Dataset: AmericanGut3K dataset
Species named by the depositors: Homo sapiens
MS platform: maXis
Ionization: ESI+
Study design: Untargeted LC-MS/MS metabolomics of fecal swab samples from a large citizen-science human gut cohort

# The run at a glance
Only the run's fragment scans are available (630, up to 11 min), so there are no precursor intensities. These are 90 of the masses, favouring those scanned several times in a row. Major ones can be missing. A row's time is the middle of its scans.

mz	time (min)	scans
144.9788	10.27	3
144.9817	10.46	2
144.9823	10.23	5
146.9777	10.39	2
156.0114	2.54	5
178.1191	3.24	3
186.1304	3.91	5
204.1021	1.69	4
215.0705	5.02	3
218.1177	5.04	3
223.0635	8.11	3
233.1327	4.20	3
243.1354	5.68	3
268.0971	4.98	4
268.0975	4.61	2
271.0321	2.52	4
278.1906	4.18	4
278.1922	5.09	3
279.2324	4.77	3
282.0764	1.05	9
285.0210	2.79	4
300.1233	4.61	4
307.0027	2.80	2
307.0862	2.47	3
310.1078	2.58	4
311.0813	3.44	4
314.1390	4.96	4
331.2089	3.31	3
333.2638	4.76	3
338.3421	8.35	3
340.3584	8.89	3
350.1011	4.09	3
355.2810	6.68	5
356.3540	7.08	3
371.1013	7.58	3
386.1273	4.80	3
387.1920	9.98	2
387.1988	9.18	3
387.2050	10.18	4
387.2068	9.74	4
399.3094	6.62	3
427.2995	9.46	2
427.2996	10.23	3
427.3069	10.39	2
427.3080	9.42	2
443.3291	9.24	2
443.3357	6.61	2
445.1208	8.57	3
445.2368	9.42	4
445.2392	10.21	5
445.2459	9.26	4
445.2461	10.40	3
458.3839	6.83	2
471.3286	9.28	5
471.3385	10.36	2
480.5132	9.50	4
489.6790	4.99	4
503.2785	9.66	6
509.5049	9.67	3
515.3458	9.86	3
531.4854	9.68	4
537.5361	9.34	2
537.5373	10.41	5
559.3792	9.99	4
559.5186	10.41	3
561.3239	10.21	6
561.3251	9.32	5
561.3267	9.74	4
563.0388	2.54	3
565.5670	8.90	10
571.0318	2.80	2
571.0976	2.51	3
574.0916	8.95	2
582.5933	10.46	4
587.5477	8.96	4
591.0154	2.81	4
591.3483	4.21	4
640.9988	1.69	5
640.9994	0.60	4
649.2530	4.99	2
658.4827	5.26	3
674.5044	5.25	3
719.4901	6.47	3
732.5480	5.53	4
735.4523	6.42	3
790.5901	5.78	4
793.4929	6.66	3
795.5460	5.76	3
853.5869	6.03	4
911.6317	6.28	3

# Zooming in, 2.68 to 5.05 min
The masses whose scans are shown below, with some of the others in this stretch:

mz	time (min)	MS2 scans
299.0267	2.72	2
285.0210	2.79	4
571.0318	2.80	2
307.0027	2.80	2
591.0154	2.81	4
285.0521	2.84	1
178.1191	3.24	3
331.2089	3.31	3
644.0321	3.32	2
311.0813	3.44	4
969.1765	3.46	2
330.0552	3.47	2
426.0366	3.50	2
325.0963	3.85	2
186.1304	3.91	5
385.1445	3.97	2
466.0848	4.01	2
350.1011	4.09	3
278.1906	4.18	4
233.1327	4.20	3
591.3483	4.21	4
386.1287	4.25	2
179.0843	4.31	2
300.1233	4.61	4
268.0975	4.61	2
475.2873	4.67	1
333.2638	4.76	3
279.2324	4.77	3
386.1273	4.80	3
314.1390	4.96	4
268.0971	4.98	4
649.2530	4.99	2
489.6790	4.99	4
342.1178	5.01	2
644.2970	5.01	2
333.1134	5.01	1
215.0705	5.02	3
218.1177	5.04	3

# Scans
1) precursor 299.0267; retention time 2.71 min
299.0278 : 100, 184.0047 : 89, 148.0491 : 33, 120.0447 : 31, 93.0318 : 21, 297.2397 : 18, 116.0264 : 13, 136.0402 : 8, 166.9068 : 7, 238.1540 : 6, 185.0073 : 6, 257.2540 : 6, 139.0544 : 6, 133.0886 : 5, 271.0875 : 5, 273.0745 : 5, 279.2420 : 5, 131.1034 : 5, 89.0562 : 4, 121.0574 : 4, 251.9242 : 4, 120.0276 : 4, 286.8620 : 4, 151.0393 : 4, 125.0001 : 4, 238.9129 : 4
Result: C10H11N4O3S2+; most likely C10H10N4O3S2 as [M+H]+. No structure assigned. Confidence 0.90. Likely class: Benzene and substituted derivatives.
Candidates for C10H10N4O3S2 [M+H]+, with the chance of each: Cc1nnc(NS(=O)(=O)c2ccc(NC=O)cc2)s1 (in silico), p=11% | 4-[(5-methyl-1,3,4-thiadiazol-2-yl)sulfamoyl]benzamide, Cc1nnc(NS(=O)(=O)c2ccc(C(N)=O)cc2)s1, p=3% | not listed, p=86%
Fragment ions: 299.0278: precursor | 151.0393: C8H7O3+ | 120.0447: C7H6NO+ | 116.0264: C3H6N3S+ | 93.0318: C4H3N3+•

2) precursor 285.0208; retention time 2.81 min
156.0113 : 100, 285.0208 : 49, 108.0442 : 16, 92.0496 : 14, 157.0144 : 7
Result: [M+H]+ of C10H9ClN4O2S: Sulfachloropyridazine, Nc1ccc(S(=O)(=O)Nc2ccc(Cl)nn2)cc1. Confidence 0.91. Likely class: Benzene and substituted derivatives.
Candidates for C10H9ClN4O2S [M+H]+, with the chance of each: Sulfachloropyridazine, Nc1ccc(S(=O)(=O)Nc2ccc(Cl)nn2)cc1, p=91% | Sulfaclozine, Nc1ccc(S(=O)(=O)Nc2cncc(Cl)n2)cc1, p=4% | not listed, p=5%
Fragment ions: 285.0208: precursor | 156.0113: C6H6NO2S+ (*S(=O)(=O)c1ccc(N)cc1) | 108.0442: C6H6NO+ | 92.0496: C6H6N+ (*c1ccc(N)cc1)

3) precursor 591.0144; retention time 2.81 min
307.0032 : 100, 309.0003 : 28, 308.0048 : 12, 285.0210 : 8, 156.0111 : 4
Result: Elutes with scan 2, and the two masses fit one molecule, C10H9ClN4O2S, as [M+H]+ there and [2M+Na]+ here. So this ion is probably C20H18Cl2N8NaO4S2+.

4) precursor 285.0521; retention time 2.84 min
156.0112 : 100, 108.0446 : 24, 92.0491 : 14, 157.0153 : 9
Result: C12H11F2N2O2S+; most likely C12H10F2N2O2S as [M+H]+. No structure assigned. Confidence 0.93. Likely class: Benzene and substituted derivatives.
Candidates for C12H10F2N2O2S [M+H]+, with the chance of each: 4-amino-N-(2,6-difluorophenyl)benzenesulfonamide, Nc1ccc(S(=O)(=O)Nc2c(F)cccc2F)cc1, p=34% | 4-amino-N-(2,4-difluorophenyl)benzenesulfonamide, Nc1ccc(S(=O)(=O)Nc2ccc(F)cc2F)cc1, p=9% | 4-amino-N-(3,5-difluorophenyl)benzenesulfonamide, Nc1ccc(S(=O)(=O)Nc2cc(F)cc(F)c2)cc1, p=9% | 4-amino-N-(2,5-difluorophenyl)benzenesulfonamide, Nc1ccc(S(=O)(=O)Nc2cc(F)ccc2F)cc1, p=4% | not listed, p=44%
Fragment ions: 156.0112: C6H6NO2S+ | 92.0491: C6H6N+

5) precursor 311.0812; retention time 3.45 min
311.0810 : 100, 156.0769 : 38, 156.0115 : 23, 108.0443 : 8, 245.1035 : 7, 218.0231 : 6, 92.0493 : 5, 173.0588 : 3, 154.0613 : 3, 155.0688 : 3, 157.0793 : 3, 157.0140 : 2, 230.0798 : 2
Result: The ion is C12H15N4O4S+. Confidence 1.00. Likely class: Benzene and substituted derivatives.
Fragment ions: 311.0810: precursor | 245.1035: C12H13N4O2+ loss of H2O2S | 218.0231: C6H8N3O4S+ loss of C6H7N | 156.0769: C6H10N3O2+ | 156.0115: C6H6NO2S+ | 154.0613: C6H8N3O2+ | 108.0443: C6H6NO+ | 92.0493: C6H6N+

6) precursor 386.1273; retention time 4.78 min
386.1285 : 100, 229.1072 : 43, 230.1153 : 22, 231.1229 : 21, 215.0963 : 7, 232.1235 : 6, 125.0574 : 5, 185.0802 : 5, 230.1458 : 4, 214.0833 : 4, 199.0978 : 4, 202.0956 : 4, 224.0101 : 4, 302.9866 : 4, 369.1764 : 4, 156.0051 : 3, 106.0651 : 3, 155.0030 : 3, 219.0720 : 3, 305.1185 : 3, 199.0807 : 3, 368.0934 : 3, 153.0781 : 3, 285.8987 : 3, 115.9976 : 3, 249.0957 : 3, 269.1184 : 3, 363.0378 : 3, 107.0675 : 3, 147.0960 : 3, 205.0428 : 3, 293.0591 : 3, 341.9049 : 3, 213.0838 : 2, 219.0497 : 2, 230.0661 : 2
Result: C18H20N5O3S+; most likely C18H19N5O3S as [M+H]+. No structure assigned. Confidence 0.81.
Fragment ions: 386.1285: precursor | 231.1229: C12H15N4O+ | 230.1153: C12H14N4O+• | 230.0661: C10H8N5O2+ | 229.1072: C12H13N4O+ | 219.0497: C9H7N4O3+ | 215.0963: C8H15N4OS+ | 205.0428: C10H9N2OS+ | 199.0978: C11H11N4+ | 185.0802: C7H11N3O3+• | 125.0574: C5H7N3O+• | 106.0651: C7H8N+

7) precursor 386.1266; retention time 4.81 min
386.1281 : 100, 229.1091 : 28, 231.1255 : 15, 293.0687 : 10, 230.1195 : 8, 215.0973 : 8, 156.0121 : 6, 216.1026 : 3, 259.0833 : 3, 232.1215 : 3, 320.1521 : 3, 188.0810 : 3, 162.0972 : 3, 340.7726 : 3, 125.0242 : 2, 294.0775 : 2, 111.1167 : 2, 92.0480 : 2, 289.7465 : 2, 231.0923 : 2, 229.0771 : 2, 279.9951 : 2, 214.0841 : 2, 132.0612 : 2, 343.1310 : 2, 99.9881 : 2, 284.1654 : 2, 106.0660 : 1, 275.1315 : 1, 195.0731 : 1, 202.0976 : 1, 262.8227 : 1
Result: C18H20N5O3S+; most likely C18H19N5O3S as [M+H]+. No structure assigned. Confidence 0.80.
Fragment ions: 386.1281: precursor | 293.0687: C12H13N4O3S+ loss of C6H7N | 259.0833: C12H11N4O3+ | 231.1255: C14H17NO2+• | 231.0923: C16H11N2+ | 202.0976: C11H12N3O+ | 188.0810: C10H10N3O+ | 156.0121: C6H6NO2S+ | 111.1167: C8H15+

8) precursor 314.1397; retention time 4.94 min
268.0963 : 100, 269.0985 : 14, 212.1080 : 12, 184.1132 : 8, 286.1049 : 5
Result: Likely Coumarin 314, CCOC(=O)c1cc2cc3c4c(c2oc1=O)CCCN4CCC3 (C18H19NO4, [M+H]+). This scan alone may not settle the call. Confidence 0.85.
Candidates for C18H19NO4 [M+H]+, with the chance of each: Coumarin 314, CCOC(=O)c1cc2cc3c4c(c2oc1=O)CCCN4CCC3, p=85% | not listed, p=15%
Fragment ions: 268.0963: C16H14NO3+ loss of C2H6O

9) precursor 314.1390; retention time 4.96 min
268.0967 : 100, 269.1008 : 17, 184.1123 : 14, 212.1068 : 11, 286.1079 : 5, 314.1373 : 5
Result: Likely Coumarin 314, CCOC(=O)c1cc2cc3c4c(c2oc1=O)CCCN4CCC3 (C18H19NO4, [M+H]+). Confidence 0.89. Likely class: Coumarins and derivatives.
Candidates for C18H19NO4 [M+H]+, with the chance of each: Coumarin 314, CCOC(=O)c1cc2cc3c4c(c2oc1=O)CCCN4CCC3, p=89% | not listed, p=11%
Fragment ions: 314.1373: precursor | 286.1079: C16H16NO4+ loss of C2H4 | 268.0967: C16H14NO3+ loss of C2H6O | 212.1068: C14H14NO+ | 184.1123: C13H14N+

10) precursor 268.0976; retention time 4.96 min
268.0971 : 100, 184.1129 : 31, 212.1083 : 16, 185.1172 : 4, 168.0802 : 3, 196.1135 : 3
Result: Best ion formula, uncertain: C16H14NO3+. This scan alone may not settle the call.

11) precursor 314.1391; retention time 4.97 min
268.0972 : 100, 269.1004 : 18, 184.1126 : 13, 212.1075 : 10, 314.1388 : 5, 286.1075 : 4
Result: Likely Coumarin 314, CCOC(=O)c1cc2cc3c4c(c2oc1=O)CCCN4CCC3 (C18H19NO4, [M+H]+). Confidence 0.89. Likely class: Coumarins and derivatives.
Candidates for C18H19NO4 [M+H]+, with the chance of each: Coumarin 314, CCOC(=O)c1cc2cc3c4c(c2oc1=O)CCCN4CCC3, p=89% | not listed, p=11%
Fragment ions: 314.1388: precursor | 286.1075: C16H16NO4+ loss of C2H4 | 268.0972: C16H14NO3+ loss of C2H6O | 212.1075: C14H14NO+ | 184.1126: C13H14N+

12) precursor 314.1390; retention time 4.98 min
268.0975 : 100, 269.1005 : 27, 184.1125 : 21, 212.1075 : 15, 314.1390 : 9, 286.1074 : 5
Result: Likely Coumarin 314, CCOC(=O)c1cc2cc3c4c(c2oc1=O)CCCN4CCC3 (C18H19NO4, [M+H]+). Confidence 0.88. Likely class: Coumarins and derivatives.
Candidates for C18H19NO4 [M+H]+, with the chance of each: Coumarin 314, CCOC(=O)c1cc2cc3c4c(c2oc1=O)CCCN4CCC3, p=88% | not listed, p=12%
Fragment ions: 314.1390: precursor | 286.1074: C16H16NO4+ loss of C2H4 | 268.0975: C16H14NO3+ loss of C2H6O | 212.1075: C14H14NO+ | 184.1125: C13H14N+

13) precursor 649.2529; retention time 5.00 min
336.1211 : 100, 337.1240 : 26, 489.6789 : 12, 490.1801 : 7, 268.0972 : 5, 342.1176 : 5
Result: Comes out with scan 8, and the two masses fit one molecule, C18H19NO4, as [M+H]+ there and [2M+Na]+ here. So this ion is probably C36H38N2NaO8+.
Fragment ions: 342.1176: C15H20NO8+ | 268.0972: C16H14NO3+

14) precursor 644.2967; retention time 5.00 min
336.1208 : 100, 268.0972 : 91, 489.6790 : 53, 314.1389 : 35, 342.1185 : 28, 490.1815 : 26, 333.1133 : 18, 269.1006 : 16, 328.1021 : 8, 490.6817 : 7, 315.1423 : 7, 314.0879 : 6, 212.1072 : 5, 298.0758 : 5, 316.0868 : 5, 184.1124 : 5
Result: Elutes with scan 8, and the two masses fit one molecule, C18H19NO4, as [M+H]+ there and [2M+NH4]+ here. [2M+NH4]+ of C18H19NO4; best candidate, uncertain: Coumarin 314, CCOC(=O)c1cc2cc3c4c(c2oc1=O)CCCN4CCC3. This ion alone may not settle the call. Confidence 0.51.
Fragment ions: 342.1185: C15H20NO8+ | 336.1208: C20H18NO4+ | 333.1133: C21H17O4+ | 328.1021: C14H18NO8+ | 314.1389: C18H20NO4+ | 314.0879: C13H16NO8+ | 268.0972: C16H14NO3+ | 212.1072: C14H14NO+ | 184.1124: C13H14N+

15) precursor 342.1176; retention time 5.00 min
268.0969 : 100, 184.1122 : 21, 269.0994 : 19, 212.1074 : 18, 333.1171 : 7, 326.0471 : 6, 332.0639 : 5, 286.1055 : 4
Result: Likely metal adduct ion. Confidence 0.51.

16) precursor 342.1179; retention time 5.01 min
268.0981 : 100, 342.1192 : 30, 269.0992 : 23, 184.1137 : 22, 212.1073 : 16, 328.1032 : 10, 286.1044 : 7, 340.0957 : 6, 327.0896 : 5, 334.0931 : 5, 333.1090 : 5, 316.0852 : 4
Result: Likely metal adduct ion. Confidence 0.51.

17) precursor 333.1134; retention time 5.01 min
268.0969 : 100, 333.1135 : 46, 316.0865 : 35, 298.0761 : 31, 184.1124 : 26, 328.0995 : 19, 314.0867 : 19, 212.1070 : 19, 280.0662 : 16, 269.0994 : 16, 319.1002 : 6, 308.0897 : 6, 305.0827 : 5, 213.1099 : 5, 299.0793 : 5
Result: Likely metal adduct ion. Confidence 0.62.

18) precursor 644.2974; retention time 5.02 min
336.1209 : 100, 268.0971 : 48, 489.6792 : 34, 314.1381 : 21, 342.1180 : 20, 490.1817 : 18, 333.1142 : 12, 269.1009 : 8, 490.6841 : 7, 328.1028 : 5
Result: Comes out with scan 8, and together they fit one molecule, C18H19NO4, as [M+H]+ there and [2M+NH4]+ here. Likely Coumarin 314, CCOC(=O)c1cc2cc3c4c(c2oc1=O)CCCN4CCC3 (C18H19NO4, [2M+NH4]+). Confidence 0.82. Likely class: Coumarins and derivatives. This ion alone may not settle the call.
Fragment ions: 342.1180: C15H20NO8+ | 336.1209: C20H18NO4+ | 328.1028: C14H18NO8+ | 314.1381: C18H20NO4+ | 268.0971: C16H14NO3+ (*C(=O)c1cc2cc3c4c(c2oc1=O)CCCN4CCC3)

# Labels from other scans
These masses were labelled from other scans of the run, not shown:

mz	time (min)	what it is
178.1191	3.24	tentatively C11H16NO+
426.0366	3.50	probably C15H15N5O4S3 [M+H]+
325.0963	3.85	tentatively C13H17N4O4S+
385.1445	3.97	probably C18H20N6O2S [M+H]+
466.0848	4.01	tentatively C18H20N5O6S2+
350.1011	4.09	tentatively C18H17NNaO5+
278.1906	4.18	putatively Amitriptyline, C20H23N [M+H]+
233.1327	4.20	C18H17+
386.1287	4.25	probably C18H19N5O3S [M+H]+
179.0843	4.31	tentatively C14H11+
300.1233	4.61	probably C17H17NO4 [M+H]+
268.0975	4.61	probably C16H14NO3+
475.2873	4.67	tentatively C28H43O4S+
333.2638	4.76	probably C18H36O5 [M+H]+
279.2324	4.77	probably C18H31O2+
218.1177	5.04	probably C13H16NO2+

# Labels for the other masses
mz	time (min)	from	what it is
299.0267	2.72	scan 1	probably C10H10N4O3S2 [M+H]+
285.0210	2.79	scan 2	Sulfachloropyridazine, C10H9ClN4O2S [M+H]+, often an added standard
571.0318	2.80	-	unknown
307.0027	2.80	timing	probably [M+Na]+ of the molecule that gives 285.0210 (Sulfachloropyridazine), often an added standard
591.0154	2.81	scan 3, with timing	probably [2M+Na]+ of the molecule that gives 285.0210 (Sulfachloropyridazine), often an added standard
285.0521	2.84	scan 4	probably C12H10F2N2O2S [M+H]+
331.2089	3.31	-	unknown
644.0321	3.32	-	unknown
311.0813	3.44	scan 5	C12H15N4O4S+
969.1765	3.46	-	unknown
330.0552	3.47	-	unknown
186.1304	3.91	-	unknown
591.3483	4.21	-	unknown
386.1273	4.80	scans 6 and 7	probably C18H19N5O3S [M+H]+
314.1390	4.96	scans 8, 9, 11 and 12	likely Coumarin 314, C18H19NO4 [M+H]+, usually a lab contaminant
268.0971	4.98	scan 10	tentatively C16H14NO3+
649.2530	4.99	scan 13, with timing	probably [2M+Na]+ of the molecule that gives 314.1390 (likely Coumarin 314), usually a lab contaminant
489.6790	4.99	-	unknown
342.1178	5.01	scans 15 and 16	probably a metal adduct ion
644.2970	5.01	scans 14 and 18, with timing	probably [2M+NH4]+ of the molecule that gives 314.1390 (likely Coumarin 314), usually a lab contaminant
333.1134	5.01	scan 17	probably a metal adduct ion
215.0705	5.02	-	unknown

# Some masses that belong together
- At 2.79 min, 3 masses probably come from one molecule, Sulfachloropyridazine (C10H9ClN4O2S), often an added standard: 285.0210 [M+H]+, 307.0027 [M+Na]+ and 591.0154 [2M+Na]+.
- At 4.96 min, 3 masses probably come from one molecule, likely Coumarin 314 (C18H19NO4), usually a lab contaminant: 314.1390 [M+H]+, 649.2530 [2M+Na]+ and 644.2970 [2M+NH4]+.